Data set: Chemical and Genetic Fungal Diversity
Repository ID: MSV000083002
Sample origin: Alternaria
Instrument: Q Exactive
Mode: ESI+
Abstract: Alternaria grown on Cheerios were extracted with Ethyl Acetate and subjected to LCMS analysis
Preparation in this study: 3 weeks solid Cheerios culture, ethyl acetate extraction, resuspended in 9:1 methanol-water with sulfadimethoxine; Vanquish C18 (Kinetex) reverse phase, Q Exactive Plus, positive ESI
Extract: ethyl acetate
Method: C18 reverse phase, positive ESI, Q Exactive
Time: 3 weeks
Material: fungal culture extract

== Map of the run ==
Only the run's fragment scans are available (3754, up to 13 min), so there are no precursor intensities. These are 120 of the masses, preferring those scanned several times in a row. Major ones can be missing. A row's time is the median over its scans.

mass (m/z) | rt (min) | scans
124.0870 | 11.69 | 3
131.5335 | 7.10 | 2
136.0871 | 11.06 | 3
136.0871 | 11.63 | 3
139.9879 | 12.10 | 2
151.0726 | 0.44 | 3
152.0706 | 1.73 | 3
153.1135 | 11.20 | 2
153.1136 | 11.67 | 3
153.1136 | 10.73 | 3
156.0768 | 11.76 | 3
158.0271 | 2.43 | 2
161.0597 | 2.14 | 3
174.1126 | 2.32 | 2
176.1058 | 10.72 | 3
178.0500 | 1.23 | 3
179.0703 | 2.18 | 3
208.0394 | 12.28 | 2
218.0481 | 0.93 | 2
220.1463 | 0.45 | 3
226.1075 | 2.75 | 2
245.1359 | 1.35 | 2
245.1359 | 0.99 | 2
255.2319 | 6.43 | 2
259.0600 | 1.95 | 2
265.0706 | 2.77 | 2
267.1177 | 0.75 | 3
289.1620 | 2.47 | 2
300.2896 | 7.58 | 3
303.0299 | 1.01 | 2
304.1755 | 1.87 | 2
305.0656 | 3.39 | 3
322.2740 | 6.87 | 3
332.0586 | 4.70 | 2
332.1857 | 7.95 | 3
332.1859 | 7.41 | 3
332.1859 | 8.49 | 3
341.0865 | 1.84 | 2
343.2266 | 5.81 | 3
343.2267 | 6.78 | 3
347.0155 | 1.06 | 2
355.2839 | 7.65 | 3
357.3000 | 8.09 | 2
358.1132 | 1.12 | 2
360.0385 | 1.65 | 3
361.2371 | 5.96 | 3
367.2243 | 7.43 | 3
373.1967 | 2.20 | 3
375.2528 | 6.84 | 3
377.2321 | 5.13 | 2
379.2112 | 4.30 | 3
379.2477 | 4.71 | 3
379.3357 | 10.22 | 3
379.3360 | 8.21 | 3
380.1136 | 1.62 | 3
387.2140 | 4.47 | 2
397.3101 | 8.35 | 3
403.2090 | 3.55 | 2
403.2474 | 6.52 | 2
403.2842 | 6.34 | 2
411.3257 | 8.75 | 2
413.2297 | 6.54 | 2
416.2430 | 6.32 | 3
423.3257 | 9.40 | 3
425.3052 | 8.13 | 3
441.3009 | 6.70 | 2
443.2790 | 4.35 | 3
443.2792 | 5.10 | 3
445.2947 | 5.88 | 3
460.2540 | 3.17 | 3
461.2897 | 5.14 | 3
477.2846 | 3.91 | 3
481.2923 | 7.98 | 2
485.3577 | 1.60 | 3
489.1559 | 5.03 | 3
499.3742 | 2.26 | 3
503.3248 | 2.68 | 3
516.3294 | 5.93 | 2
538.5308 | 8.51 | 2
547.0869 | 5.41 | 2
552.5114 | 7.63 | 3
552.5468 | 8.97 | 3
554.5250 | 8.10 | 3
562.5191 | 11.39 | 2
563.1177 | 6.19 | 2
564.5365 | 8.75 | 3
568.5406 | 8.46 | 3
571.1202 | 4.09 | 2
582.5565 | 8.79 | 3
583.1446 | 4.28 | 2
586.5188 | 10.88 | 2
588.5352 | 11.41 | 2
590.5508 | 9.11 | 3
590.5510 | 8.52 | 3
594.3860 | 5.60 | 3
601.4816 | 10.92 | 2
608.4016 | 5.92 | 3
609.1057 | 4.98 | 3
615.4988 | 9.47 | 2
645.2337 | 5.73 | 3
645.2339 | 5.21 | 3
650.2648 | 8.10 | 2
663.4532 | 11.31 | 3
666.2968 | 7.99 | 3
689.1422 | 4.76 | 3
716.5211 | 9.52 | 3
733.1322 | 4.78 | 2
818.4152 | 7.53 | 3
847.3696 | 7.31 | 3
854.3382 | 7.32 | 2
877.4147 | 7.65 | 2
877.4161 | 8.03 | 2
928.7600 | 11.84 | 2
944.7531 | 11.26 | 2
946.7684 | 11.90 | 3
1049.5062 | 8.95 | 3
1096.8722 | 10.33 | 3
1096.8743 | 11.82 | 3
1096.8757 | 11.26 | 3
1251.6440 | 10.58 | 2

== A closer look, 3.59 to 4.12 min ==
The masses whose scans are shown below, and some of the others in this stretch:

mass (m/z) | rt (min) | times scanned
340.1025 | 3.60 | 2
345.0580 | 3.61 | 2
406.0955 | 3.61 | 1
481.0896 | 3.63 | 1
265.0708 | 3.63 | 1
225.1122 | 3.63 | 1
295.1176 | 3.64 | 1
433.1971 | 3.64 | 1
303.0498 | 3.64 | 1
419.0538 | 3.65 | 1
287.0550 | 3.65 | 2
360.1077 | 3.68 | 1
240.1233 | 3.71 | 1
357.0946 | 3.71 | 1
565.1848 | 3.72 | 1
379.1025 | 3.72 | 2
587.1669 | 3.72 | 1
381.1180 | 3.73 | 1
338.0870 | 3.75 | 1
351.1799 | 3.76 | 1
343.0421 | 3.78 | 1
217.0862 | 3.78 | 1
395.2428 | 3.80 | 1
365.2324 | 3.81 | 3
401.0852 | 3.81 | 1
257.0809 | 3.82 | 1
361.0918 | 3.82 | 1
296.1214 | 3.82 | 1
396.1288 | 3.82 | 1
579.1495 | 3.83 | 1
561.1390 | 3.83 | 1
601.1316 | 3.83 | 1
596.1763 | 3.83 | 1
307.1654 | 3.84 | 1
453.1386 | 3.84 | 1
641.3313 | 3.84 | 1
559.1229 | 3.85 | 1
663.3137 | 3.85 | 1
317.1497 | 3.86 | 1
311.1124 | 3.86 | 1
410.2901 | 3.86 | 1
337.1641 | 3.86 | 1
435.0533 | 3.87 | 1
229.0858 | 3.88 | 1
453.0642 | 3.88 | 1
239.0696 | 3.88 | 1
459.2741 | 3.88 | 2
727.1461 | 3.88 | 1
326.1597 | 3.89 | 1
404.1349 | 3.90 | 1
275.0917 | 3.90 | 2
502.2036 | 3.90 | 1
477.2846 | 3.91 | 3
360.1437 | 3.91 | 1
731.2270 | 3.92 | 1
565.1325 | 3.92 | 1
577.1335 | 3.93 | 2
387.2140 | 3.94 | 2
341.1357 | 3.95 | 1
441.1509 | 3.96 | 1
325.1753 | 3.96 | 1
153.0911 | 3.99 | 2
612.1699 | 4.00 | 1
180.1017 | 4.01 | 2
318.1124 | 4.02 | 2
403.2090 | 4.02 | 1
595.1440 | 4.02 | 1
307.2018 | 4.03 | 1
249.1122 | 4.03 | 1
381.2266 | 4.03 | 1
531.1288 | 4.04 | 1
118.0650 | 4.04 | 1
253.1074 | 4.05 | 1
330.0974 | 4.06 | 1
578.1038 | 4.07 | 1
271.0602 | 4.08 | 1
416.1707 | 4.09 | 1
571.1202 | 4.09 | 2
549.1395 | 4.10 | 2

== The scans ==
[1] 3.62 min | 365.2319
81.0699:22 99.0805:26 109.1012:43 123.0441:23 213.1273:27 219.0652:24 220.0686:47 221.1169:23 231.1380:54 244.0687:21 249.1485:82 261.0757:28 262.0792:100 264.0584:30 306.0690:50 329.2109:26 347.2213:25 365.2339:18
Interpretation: Ion formula C21H33O5+; adduct and structure open. Confidence 0.96.
Assigned peaks: 81.0699: C6H9+ | 99.0805: C6H11O+ | 109.1012: C8H13+ | 123.0441: C7H7O2+ | 221.1169: C13H17O3+ | 231.1380: C15H19O2+ | 249.1485: C15H21O3+ | 329.2109: C21H29O3+ | 347.2213: C21H31O4+ | 365.2339: precursor

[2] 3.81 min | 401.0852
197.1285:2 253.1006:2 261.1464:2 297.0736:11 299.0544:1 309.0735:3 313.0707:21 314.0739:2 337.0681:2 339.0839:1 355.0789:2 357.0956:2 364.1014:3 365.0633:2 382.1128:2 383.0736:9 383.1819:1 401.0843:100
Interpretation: C18H18NaO9+; most likely C18H18O9 as [M+Na]+. No structure assigned. Confidence 0.96.
Assigned peaks: 297.0736: C15H14NaO5+ | 299.0544: C16H11O6+ | 309.0735: C16H14NaO5+ | 313.0707: C17H13O6+ | 337.0681: C17H14NaO6+ | 339.0839: C17H16NaO6+ | 355.0789: C17H16NaO7+ | 357.0956: C17H18NaO7+ | 383.0736: C18H16NaO8+ | 401.0843: precursor

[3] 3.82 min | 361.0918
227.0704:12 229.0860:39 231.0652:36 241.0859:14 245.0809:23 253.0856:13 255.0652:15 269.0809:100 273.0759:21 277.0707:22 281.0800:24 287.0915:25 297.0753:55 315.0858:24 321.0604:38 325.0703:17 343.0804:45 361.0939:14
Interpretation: Ion formula C18H17O8+; adduct and structure open. Confidence 1.00.
Assigned peaks: 227.0704: C14H11O3+ | 229.0860: C14H13O3+ | 231.0652: C13H11O4+ | 241.0859: C15H13O3+ | 245.0809: C14H13O4+ | 253.0856: C16H13O3+ | 255.0652: C15H11O4+ | 269.0809: C16H13O4+ | 273.0759: C15H13O5+ | 277.0707: C14H13O6+ | 281.0800: C17H13O4+ | 287.0915: C16H15O5+ | 297.0753: C17H13O5+ | 315.0858: C17H15O6+ | 321.0604: C15H13O8+ | 325.0703: C18H13O6+ | 343.0804: C18H15O7+ | 361.0939: precursor

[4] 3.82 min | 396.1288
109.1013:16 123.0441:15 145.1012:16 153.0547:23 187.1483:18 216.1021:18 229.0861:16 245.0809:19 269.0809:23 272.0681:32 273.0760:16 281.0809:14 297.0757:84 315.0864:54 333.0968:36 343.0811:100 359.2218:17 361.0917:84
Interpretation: Comes out with scan 2, and the two masses fit one molecule, C18H18O9, as [M+Na]+ there and [M+NH4]+ here. So this ion is probably C18H22NO9+.
Assigned peaks: 109.1013: C8H13+ | 123.0441: C7H7O2+ | 145.1012: C11H13+ | 153.0547: C8H9O3+ | 187.1483: C14H19+ | 216.1021: C13H14NO2+ | 229.0861: C14H13O3+ | 245.0809: C14H13O4+ | 269.0809: C16H13O4+ | 272.0681: C15H12O5+• | 273.0760: C15H13O5+ | 281.0809: C17H13O4+ | 297.0757: C17H13O5+ | 315.0864: C17H15O6+ | 333.0968: C17H17O7+ | 343.0811: C18H15O7+ | 361.0917: C18H17O8+

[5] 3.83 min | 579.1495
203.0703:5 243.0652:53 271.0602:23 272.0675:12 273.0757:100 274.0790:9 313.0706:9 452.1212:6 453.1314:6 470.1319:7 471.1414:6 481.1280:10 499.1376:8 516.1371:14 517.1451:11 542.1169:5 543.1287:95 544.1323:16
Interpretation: C30H27O12+; most likely C30H26O12 as [M+H]+. No structure assigned. Confidence 0.99.
Assigned peaks: 203.0703: C12H11O3+ | 243.0652: C14H11O4+ | 271.0602: C15H11O5+ | 272.0675: C15H12O5+• | 273.0757: C15H13O5+ | 313.0706: C17H13O6+ | 481.1280: C29H21O7+ | 499.1376: C29H23O8+ | 543.1287: C30H23O10+
Ranked candidates for C30H26O12 [M+H]+: 13% COc1cc(O)c(C(=O)O)c(-c2c(C)cc(O)c(O)c2-c2c(O)c(O)cc(C)c2-c2cc(OC)cc(O)c2C(=O)O)c1 | 87% not listed

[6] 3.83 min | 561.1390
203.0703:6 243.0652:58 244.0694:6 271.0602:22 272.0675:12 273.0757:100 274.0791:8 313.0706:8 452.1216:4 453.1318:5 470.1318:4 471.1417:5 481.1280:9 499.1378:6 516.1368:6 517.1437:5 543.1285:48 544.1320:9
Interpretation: Elutes with scan 5, and the two masses fit one molecule, C30H26O12, as [M+H]+ there and [M+H-H2O]+ here. That would make the ion C30H25O11+.
Assigned peaks: 203.0703: C12H11O3+ | 243.0652: C14H11O4+ | 271.0602: C15H11O5+ | 272.0675: C15H12O5+• | 273.0757: C15H13O5+ | 313.0706: C17H13O6+ | 481.1280: C29H21O7+ | 499.1378: C29H23O8+ | 543.1285: C30H23O10+

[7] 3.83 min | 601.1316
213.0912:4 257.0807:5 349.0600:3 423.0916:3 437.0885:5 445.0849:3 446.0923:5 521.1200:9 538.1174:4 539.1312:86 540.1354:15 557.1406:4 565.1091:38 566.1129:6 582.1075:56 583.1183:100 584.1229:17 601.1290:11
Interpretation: Comes out with scan 5, and the two masses fit one molecule, C30H26O12, as [M+H]+ there and [M+Na]+ here. So this ion is probably C30H26NaO12+.

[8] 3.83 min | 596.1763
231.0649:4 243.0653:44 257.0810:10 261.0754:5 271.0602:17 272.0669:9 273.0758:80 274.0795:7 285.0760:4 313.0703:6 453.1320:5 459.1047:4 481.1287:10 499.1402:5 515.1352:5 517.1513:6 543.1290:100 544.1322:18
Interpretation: Elutes with scan 5, and together they fit one molecule, C30H26O12, as [M+H]+ there and [M+NH4]+ here. So this ion is probably C30H30NO12+.
Assigned peaks: 231.0649: C13H11O4+ | 243.0653: C14H11O4+ | 257.0810: C15H13O4+ | 261.0754: C14H13O5+ | 271.0602: C15H11O5+ | 273.0758: C15H13O5+ | 285.0760: C16H13O5+ | 313.0703: C17H13O6+ | 453.1320: C28H21O6+ | 481.1287: C29H21O7+ | 499.1402: C29H23O8+ | 515.1352: C29H23O9+ | 543.1290: C30H23O10+

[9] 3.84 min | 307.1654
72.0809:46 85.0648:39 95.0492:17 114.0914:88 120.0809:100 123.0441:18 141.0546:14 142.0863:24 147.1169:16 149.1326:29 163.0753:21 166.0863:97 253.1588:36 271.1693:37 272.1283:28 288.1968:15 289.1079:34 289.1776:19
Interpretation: C16H23N2O4+; most likely C16H22N2O4 as [M+H]+. No structure assigned. Confidence 0.92. Likely class: Carboxylic acids and derivatives. A better scan would help confirm this.
Assigned peaks: 72.0809: C4H10N+ | 85.0648: C5H9O+ | 95.0492: C6H7O+ | 114.0914: C6H12NO+ | 120.0809: C8H10N+ | 123.0441: C7H7O2+ | 141.0546: C7H9O3+ | 142.0863: C7H12NO2+ | 147.1169: C11H15+ | 149.1326: C11H17+ | 163.0753: C10H11O2+ | 166.0863: C9H12NO2+ | 272.1283: C16H18NO3+
Ranked candidates for C16H22N2O4 [M+H]+: 23% Acetyl-valyl-phenylalanine, CC(=O)NC(C(=O)NC(Cc1ccccc1)C(=O)O)C(C)C | 77% not listed

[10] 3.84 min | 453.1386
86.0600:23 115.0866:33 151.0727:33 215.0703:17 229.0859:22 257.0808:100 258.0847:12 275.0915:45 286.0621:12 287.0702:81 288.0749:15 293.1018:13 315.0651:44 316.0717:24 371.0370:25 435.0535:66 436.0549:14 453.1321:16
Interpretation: C21H25O11+; most likely C21H24O11 as [M+H]+. No structure assigned. Confidence 0.95.
Assigned peaks: 215.0703: C13H11O3+ | 229.0859: C14H13O3+ | 257.0808: C15H13O4+ | 275.0915: C15H15O5+ | 286.0621: C19H10O3+• | 287.0702: C19H11O3+ | 293.1018: C15H17O6+

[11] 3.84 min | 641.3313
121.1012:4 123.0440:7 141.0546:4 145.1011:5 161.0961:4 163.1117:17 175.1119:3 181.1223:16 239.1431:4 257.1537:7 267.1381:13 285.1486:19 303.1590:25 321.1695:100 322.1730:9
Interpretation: Ion formula C36H49O10+; adduct and structure open. Confidence 0.93.
Assigned peaks: 123.0440: C7H7O2+ | 145.1011: C11H13+ | 161.0961: C11H13O+ | 163.1117: C11H15O+ | 181.1223: C11H17O2+ | 257.1537: C17H21O2+ | 267.1381: C18H19O2+ | 285.1486: C18H21O3+ | 303.1590: C18H23O4+ | 321.1695: C18H25O5+

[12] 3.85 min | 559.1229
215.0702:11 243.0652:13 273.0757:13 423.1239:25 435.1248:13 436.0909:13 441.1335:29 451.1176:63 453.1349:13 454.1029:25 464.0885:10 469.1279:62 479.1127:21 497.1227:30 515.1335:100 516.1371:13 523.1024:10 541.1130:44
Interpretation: C30H23O11+; most likely C30H22O11 as [M+H]+. No structure assigned. Confidence 0.96.
Assigned peaks: 215.0702: C13H11O3+ | 243.0652: C14H11O4+ | 273.0757: C15H13O5+ | 423.1239: C27H19O5+ | 441.1335: C27H21O6+ | 451.1176: C28H19O6+ | 453.1349: C28H21O6+ | 464.0885: C28H16O7+• | 469.1279: C28H21O7+ | 479.1127: C29H19O7+ | 497.1227: C29H21O8+ | 515.1335: C29H23O9+ | 523.1024: C30H19O9+ | 541.1130: C30H21O10+
Ranked candidates: 26% COc1cc(O)c(C(=O)O)c(-c2c(C)cc(O)c3oc4c(c23)C2(OC(=O)c3c(O)cc(OC)cc32)C(C)=CC4=O)c1 as [M+H]+ | 3% COc1cc(O)c2c(c1)C1=C(c3c(O)c(O)cc(C)c3-c3cc(OC)cc(O)c3C(=O)O)C(=O)C(O)=CC1(C)OC2=O as [M+H-H2O]+ | 71% not listed

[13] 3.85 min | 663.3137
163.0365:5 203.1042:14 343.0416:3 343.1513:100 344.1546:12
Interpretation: Ion formula C36H48NaO10+; adduct and structure open. Confidence 0.92.
Assigned peaks: 163.0365: C7H8NaO3+ | 203.1042: C11H16NaO2+ | 343.1513: C18H24NaO5+

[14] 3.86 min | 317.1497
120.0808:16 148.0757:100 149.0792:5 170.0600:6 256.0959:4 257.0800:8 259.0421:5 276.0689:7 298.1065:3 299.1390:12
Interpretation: Best ion formula, uncertain: C17H21N2O4+. Confidence 0.81.
Assigned peaks: 120.0808: C8H10N+ | 148.0757: C9H10NO+ | 170.0600: C11H8NO+ | 257.0800: C15H13O4+ | 299.1390: C17H19N2O3+

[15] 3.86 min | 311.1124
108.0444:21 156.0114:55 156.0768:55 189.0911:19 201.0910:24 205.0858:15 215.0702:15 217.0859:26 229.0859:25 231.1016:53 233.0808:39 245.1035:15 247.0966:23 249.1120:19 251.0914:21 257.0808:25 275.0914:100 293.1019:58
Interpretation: C15H19O7+; most likely C15H18O7 as [M+H]+. No structure assigned. Confidence 0.95.
Assigned peaks: 189.0911: C12H13O2+ | 201.0910: C13H13O2+ | 205.0858: C12H13O3+ | 215.0702: C13H11O3+ | 217.0859: C13H13O3+ | 229.0859: C14H13O3+ | 231.1016: C14H15O3+ | 233.0808: C13H13O4+ | 247.0966: C14H15O4+ | 249.1120: C14H17O4+ | 251.0914: C13H15O5+ | 257.0808: C15H13O4+ | 275.0914: C15H15O5+ | 293.1019: C15H17O6+

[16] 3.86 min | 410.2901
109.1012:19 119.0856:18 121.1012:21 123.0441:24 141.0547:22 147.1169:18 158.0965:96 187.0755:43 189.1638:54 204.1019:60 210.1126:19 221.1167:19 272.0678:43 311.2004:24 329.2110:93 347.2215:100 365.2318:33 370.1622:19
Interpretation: Best ion formula, uncertain: C23H40NO5+. Confidence 0.77.
Assigned peaks: 109.1012: C8H13+ | 119.0856: C9H11+ | 121.1012: C9H13+ | 123.0441: C7H7O2+ | 141.0547: C7H9O3+ | 147.1169: C11H15+ | 158.0965: C11H12N+ | 187.0755: C12H11O2+ | 189.1638: C14H21+ | 204.1019: C12H14NO2+ | 210.1126: C11H16NO3+ | 221.1167: C13H17O3+ | 311.2004: C21H27O2+ | 329.2110: C21H29O3+ | 347.2215: C21H31O4+ | 365.2318: C21H33O5+

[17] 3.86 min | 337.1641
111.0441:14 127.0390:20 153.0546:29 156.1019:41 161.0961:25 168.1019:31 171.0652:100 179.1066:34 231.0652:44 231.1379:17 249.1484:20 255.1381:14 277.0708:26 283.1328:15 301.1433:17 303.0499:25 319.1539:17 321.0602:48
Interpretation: C18H25O6+; most likely C18H24O6 as [M+H]+. No structure assigned. Confidence 0.90.
Assigned peaks: 111.0441: C6H7O2+ | 127.0390: C6H7O3+ | 153.0546: C8H9O3+ | 161.0961: C11H13O+ | 171.0652: C8H11O4+ | 179.1066: C11H15O2+ | 231.1379: C15H19O2+ | 249.1484: C15H21O3+ | 255.1381: C17H19O2+ | 283.1328: C18H19O3+ | 301.1433: C18H21O4+ | 319.1539: C18H23O5+

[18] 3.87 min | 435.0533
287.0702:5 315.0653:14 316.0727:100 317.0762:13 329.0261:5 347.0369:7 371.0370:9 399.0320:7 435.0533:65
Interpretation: Best ion formula, uncertain: C23H15O7S+. Another ion of the same compound would help confirm this. Confidence 0.76.
Assigned peaks: 287.0702: C19H11O3+ | 315.0653: C20H11O4+ | 316.0727: C20H12O4+• | 347.0369: C20H11O4S+ | 435.0533: precursor

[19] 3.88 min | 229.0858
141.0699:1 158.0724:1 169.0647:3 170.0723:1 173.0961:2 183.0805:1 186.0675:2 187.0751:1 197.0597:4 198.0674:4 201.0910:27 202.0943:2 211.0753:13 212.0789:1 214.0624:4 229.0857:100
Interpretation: Ion formula C14H13O3+; adduct and structure open. Confidence 1.00.
Assigned peaks: 141.0699: C11H9+ | 169.0647: C12H9O+ | 173.0961: C12H13O+ | 183.0805: C13H11O+ | 187.0751: C12H11O2+ | 197.0597: C13H9O2+ | 198.0674: C13H10O2+• | 201.0910: C13H13O2+ | 211.0753: C14H11O2+ | 214.0624: C13H10O3+• | 229.0857: precursor

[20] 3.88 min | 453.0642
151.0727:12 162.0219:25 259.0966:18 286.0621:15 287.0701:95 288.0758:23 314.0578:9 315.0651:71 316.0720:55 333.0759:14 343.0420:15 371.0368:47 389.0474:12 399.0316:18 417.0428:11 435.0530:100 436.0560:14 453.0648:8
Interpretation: C23H17O8S+; most likely C23H16O8S as [M+H]+. No structure assigned. Confidence 0.77.
Assigned peaks: 286.0621: C19H10O3+• | 287.0701: C19H11O3+ | 315.0651: C20H11O4+ | 333.0759: C20H13O5+ | 343.0420: C21H11O3S+ | 389.0474: C22H13O5S+ | 417.0428: C23H13O6S+ | 435.0530: C23H15O7S+ | 453.0648: precursor

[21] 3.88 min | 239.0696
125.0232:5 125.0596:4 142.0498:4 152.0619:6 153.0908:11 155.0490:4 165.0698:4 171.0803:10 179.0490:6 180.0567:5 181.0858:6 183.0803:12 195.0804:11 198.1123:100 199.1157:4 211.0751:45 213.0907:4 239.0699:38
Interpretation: Best ion formula, uncertain: C15H11O3+. Some main peaks are unassigned, so the spectrum may be mixed.

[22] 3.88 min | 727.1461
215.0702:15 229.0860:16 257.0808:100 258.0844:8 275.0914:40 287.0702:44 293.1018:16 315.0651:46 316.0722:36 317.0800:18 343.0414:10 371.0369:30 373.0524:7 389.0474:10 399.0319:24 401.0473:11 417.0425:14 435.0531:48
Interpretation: Tentative formulas, best first: C29H31N2O20+, score 0.45. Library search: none.

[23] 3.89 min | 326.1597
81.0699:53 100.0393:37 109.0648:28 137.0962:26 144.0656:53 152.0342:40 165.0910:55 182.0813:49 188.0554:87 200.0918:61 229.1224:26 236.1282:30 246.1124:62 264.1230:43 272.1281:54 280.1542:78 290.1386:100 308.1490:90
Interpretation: C16H24NO6+; most likely C16H23NO6 as [M+H]+. No structure assigned. Confidence 0.98.
Assigned peaks: 81.0699: C6H9+ | 100.0393: C4H6NO2+ | 109.0648: C7H9O+ | 137.0962: C9H13O+ | 144.0656: C6H10NO3+ | 152.0342: C7H6NO3+ | 165.0910: C10H13O2+ | 182.0813: C9H12NO3+ | 188.0554: C7H10NO5+ | 200.0918: C9H14NO4+ | 229.1224: C15H17O2+ | 236.1282: C13H18NO3+ | 246.1124: C14H16NO3+ | 264.1230: C14H18NO4+ | 272.1281: C16H18NO3+ | 280.1542: C15H22NO4+ | 290.1386: C16H20NO4+ | 308.1490: C16H22NO5+

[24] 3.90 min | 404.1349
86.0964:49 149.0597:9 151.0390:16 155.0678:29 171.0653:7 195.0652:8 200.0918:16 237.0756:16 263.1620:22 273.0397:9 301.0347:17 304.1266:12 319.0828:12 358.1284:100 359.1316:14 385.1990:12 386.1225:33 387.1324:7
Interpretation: C20H22NO8+; most likely C20H21NO8 as [M+H]+. No structure assigned. Confidence 0.88.
Assigned peaks: 86.0964: C5H12N+ | 149.0597: C9H9O2+ | 151.0390: C8H7O3+ | 171.0653: C8H11O4+ | 195.0652: C10H11O4+ | 200.0918: C9H14NO4+ | 237.0756: C12H13O5+ | 273.0397: C14H9O6+ | 301.0347: C15H9O7+ | 358.1284: C19H20NO6+ | 386.1225: C20H20NO7+

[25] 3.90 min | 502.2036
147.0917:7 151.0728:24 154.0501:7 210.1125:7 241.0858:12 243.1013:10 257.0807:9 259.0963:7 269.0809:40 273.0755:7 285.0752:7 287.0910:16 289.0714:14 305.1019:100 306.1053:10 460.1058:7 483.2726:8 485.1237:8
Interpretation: Fragments with one fitting formula: 154.0501 C7H8NO3+, 147.0917 C9H11N2+. No formula scored well. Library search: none.

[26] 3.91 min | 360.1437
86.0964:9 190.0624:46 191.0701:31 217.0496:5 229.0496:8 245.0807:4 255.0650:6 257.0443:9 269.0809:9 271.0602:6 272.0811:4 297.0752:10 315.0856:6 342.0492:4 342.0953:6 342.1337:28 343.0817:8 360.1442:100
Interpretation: Best ion formula, uncertain: C19H22NO6+. Confidence 0.63.
Assigned peaks: 86.0964: C5H12N+ | 190.0624: C11H10O3+• | 191.0701: C11H11O3+ | 217.0496: C12H9O4+ | 229.0496: C13H9O4+ | 245.0807: C14H13O4+ | 255.0650: C15H11O4+ | 257.0443: C14H9O5+ | 269.0809: C16H13O4+ | 271.0602: C15H11O5+ | 297.0752: C17H13O5+ | 315.0856: C17H15O6+ | 342.1337: C19H20NO5+ | 360.1442: precursor

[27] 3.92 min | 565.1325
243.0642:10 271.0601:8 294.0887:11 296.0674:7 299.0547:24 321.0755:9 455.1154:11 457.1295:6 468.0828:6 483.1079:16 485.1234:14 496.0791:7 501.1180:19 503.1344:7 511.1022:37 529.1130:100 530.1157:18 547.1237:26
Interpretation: C29H25O12+; most likely C29H24O12 as [M+H]+. No structure assigned. Confidence 0.99.
Assigned peaks: 271.0601: C15H11O5+ | 294.0887: C18H14O4+• | 299.0547: C16H11O6+ | 321.0755: C19H13O5+ | 457.1295: C27H21O7+ | 483.1079: C28H19O8+ | 485.1234: C28H21O8+ | 501.1180: C28H21O9+ | 503.1344: C28H23O9+ | 511.1022: C29H19O9+ | 529.1130: C29H21O10+ | 547.1237: C29H23O11+

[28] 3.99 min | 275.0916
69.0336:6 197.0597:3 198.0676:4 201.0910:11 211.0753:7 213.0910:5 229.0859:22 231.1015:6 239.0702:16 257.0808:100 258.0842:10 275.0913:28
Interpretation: Appears at about the same time as scan 15, and together they fit one molecule, C15H18O7, as [M+H]+ there and [M+H-2H2O]+ here. So this ion is probably C15H15O5+.
Assigned peaks: 69.0336: C4H5O+ | 201.0910: C13H13O2+ | 211.0753: C14H11O2+ | 213.0910: C14H13O2+ | 229.0859: C14H13O3+ | 231.1015: C14H15O3+ | 239.0702: C15H11O3+ | 257.0808: C15H13O4+ | 275.0913: precursor

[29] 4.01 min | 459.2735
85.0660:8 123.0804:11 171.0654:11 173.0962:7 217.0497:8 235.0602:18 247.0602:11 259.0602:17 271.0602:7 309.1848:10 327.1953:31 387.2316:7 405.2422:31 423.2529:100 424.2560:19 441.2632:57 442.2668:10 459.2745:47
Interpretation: Ion formula C27H39O6+; adduct and structure open. Confidence 1.00.
Assigned peaks: 123.0804: C8H11O+ | 171.0654: C8H11O4+ | 173.0962: C12H13O+ | 217.0497: C12H9O4+ | 235.0602: C12H11O5+ | 247.0602: C13H11O5+ | 259.0602: C14H11O5+ | 309.1848: C21H25O2+ | 327.1953: C21H27O3+ | 387.2316: C27H31O2+ | 405.2422: C27H33O3+ | 423.2529: C27H35O4+ | 441.2632: C27H37O5+ | 459.2745: precursor

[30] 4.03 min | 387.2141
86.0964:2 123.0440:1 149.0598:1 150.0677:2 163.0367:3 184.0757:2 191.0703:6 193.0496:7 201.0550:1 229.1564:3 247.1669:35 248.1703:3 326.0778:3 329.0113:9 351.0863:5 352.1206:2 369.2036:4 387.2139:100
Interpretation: C21H32NaO5+; most likely C21H32O5 as [M+Na]+. No structure assigned. Confidence 0.78.
Assigned peaks: 123.0440: C7H7O2+ | 149.0598: C9H9O2+ | 163.0367: C7H8NaO3+ | 191.0703: C11H11O3+ | 193.0496: C10H9O4+ | 201.0550: C12H9O3+ | 229.1564: C14H22NaO+ | 247.1669: C14H24NaO2+ | 369.2036: C21H30NaO4+ | 387.2139: precursor

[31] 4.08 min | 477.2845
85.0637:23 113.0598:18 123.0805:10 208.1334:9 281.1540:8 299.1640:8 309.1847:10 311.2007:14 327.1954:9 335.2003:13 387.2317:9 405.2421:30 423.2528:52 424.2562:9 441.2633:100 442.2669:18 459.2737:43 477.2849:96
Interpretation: Ion formula C27H41O7+; adduct and structure open. Confidence 1.00.
Assigned peaks: 113.0598: C6H9O2+ | 123.0805: C8H11O+ | 299.1640: C19H23O3+ | 311.2007: C21H27O2+ | 327.1954: C21H27O3+ | 387.2317: C27H31O2+ | 405.2421: C27H33O3+ | 423.2528: C27H35O4+ | 441.2633: C27H37O5+ | 459.2737: C27H39O6+ | 477.2849: precursor

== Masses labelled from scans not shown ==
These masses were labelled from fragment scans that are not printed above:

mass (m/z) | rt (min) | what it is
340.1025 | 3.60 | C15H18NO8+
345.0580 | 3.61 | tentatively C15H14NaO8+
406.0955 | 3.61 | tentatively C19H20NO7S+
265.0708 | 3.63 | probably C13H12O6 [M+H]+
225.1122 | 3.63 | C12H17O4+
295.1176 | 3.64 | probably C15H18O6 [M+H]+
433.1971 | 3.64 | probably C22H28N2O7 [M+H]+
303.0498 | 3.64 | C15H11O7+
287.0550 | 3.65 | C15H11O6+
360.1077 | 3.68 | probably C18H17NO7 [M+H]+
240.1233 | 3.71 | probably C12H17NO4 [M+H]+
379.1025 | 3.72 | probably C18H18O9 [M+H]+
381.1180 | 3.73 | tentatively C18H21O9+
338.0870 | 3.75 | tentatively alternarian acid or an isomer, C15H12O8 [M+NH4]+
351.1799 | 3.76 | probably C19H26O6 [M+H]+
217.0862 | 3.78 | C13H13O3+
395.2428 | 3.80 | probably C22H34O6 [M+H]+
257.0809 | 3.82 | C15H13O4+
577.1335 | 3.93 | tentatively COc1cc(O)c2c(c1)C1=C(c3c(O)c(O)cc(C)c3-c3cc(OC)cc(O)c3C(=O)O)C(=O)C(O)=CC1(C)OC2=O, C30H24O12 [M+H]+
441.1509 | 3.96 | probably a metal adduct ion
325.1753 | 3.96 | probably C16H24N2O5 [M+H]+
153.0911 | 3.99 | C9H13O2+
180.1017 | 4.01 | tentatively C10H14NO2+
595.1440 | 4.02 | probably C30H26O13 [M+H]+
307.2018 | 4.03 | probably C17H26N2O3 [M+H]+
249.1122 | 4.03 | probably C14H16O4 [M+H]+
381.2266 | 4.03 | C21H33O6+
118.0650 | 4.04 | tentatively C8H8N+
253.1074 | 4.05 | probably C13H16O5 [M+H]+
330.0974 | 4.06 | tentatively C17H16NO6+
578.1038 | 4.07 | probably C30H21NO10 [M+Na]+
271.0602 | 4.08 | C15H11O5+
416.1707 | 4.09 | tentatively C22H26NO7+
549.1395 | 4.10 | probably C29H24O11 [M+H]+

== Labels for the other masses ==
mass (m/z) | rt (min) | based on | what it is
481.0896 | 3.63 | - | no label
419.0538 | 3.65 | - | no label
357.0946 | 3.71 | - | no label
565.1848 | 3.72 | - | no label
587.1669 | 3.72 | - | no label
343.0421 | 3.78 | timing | probably [M+Na]+ of the molecule that gives 338.0870 (tentatively alternarian acid or an isomer)
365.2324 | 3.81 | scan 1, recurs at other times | C21H33O5+ (perhaps background, or a peak's tail)
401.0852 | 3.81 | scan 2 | probably C18H18O9 [M+Na]+
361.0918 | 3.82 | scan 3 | C18H17O8+
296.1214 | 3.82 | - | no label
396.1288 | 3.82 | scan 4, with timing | probably [M+NH4]+ of the molecule that gives 401.0852 (C18H18O9)
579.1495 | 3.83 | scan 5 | probably C30H26O12 [M+H]+
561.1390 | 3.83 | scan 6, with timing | probably [M+H-H2O]+ of the molecule that gives 579.1495 (C30H26O12)
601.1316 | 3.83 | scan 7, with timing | probably [M+Na]+ of the molecule that gives 579.1495 (C30H26O12)
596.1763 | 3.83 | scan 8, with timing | probably [M+NH4]+ of the molecule that gives 579.1495 (C30H26O12)
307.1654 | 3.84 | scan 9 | probably C16H22N2O4 [M+H]+
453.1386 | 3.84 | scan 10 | probably C21H24O11 [M+H]+
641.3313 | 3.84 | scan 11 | C36H49O10+
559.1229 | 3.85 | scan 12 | probably C30H22O11 [M+H]+
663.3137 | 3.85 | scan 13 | C36H48NaO10+
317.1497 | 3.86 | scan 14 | tentatively C17H21N2O4+
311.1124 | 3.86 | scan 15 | probably C15H18O7 [M+H]+
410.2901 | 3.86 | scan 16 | tentatively C23H40NO5+
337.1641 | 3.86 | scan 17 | probably C18H24O6 [M+H]+
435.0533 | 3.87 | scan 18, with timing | probably [M+H-H2O]+ of the molecule that gives 453.0642 (C23H16O8S)
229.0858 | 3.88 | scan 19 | C14H13O3+
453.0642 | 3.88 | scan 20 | probably C23H16O8S [M+H]+
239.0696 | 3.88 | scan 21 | tentatively C15H11O3+ (the spectrum may be mixed)
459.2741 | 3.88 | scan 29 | C27H39O6+
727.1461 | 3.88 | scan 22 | no label
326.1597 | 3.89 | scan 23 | probably C16H23NO6 [M+H]+
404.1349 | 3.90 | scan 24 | probably C20H21NO8 [M+H]+
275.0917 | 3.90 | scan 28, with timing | probably [M+H-2H2O]+ of the molecule that gives 311.1124 (C15H18O7)
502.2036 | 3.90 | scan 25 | no label
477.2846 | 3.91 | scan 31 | C27H41O7+
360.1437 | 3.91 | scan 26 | tentatively C19H22NO6+
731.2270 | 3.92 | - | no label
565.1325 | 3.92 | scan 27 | probably C29H24O12 [M+H]+
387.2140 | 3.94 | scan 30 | probably C21H32O5 [M+Na]+
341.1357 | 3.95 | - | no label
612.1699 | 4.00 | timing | probably [M+NH4]+ of the molecule that gives 595.1440 (C30H26O13)
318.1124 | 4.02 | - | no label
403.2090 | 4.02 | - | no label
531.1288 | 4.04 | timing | probably [M+H-H2O]+ of the molecule that gives 549.1395 (C29H24O11)
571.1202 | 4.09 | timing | probably [M+Na]+ of the molecule that gives 549.1395 (C29H24O11)

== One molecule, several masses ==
- At 3.75 min, 2 masses probably come from one molecule, tentatively alternarian acid or an isomer (C15H12O8): 338.0870 [M+NH4]+ and 343.0421 [M+Na]+.
- At 3.81 min, 2 masses probably come from one molecule, C18H18O9: 401.0852 [M+Na]+ and 396.1288 [M+NH4]+.
- At 3.83 min, 4 masses probably come from one molecule, C30H26O12: 579.1495 [M+H]+, 601.1316 [M+Na]+, 596.1763 [M+NH4]+ and 561.1390 [M+H-H2O]+.
- At 3.86 min, 2 masses probably come from one molecule, C15H18O7: 311.1124 [M+H]+ and 275.0917 [M+H-2H2O]+.
- At 3.88 min, 2 masses probably come from one molecule, C23H16O8S: 453.0642 [M+H]+ and 435.0533 [M+H-H2O]+.
- At 4.02 min, 2 masses probably come from one molecule, C30H26O13: 595.1440 [M+H]+ and 612.1699 [M+NH4]+.
- At 4.10 min, 3 masses probably come from one molecule, C29H24O11: 549.1395 [M+H]+, 571.1202 [M+Na]+ and 531.1288 [M+H-H2O]+.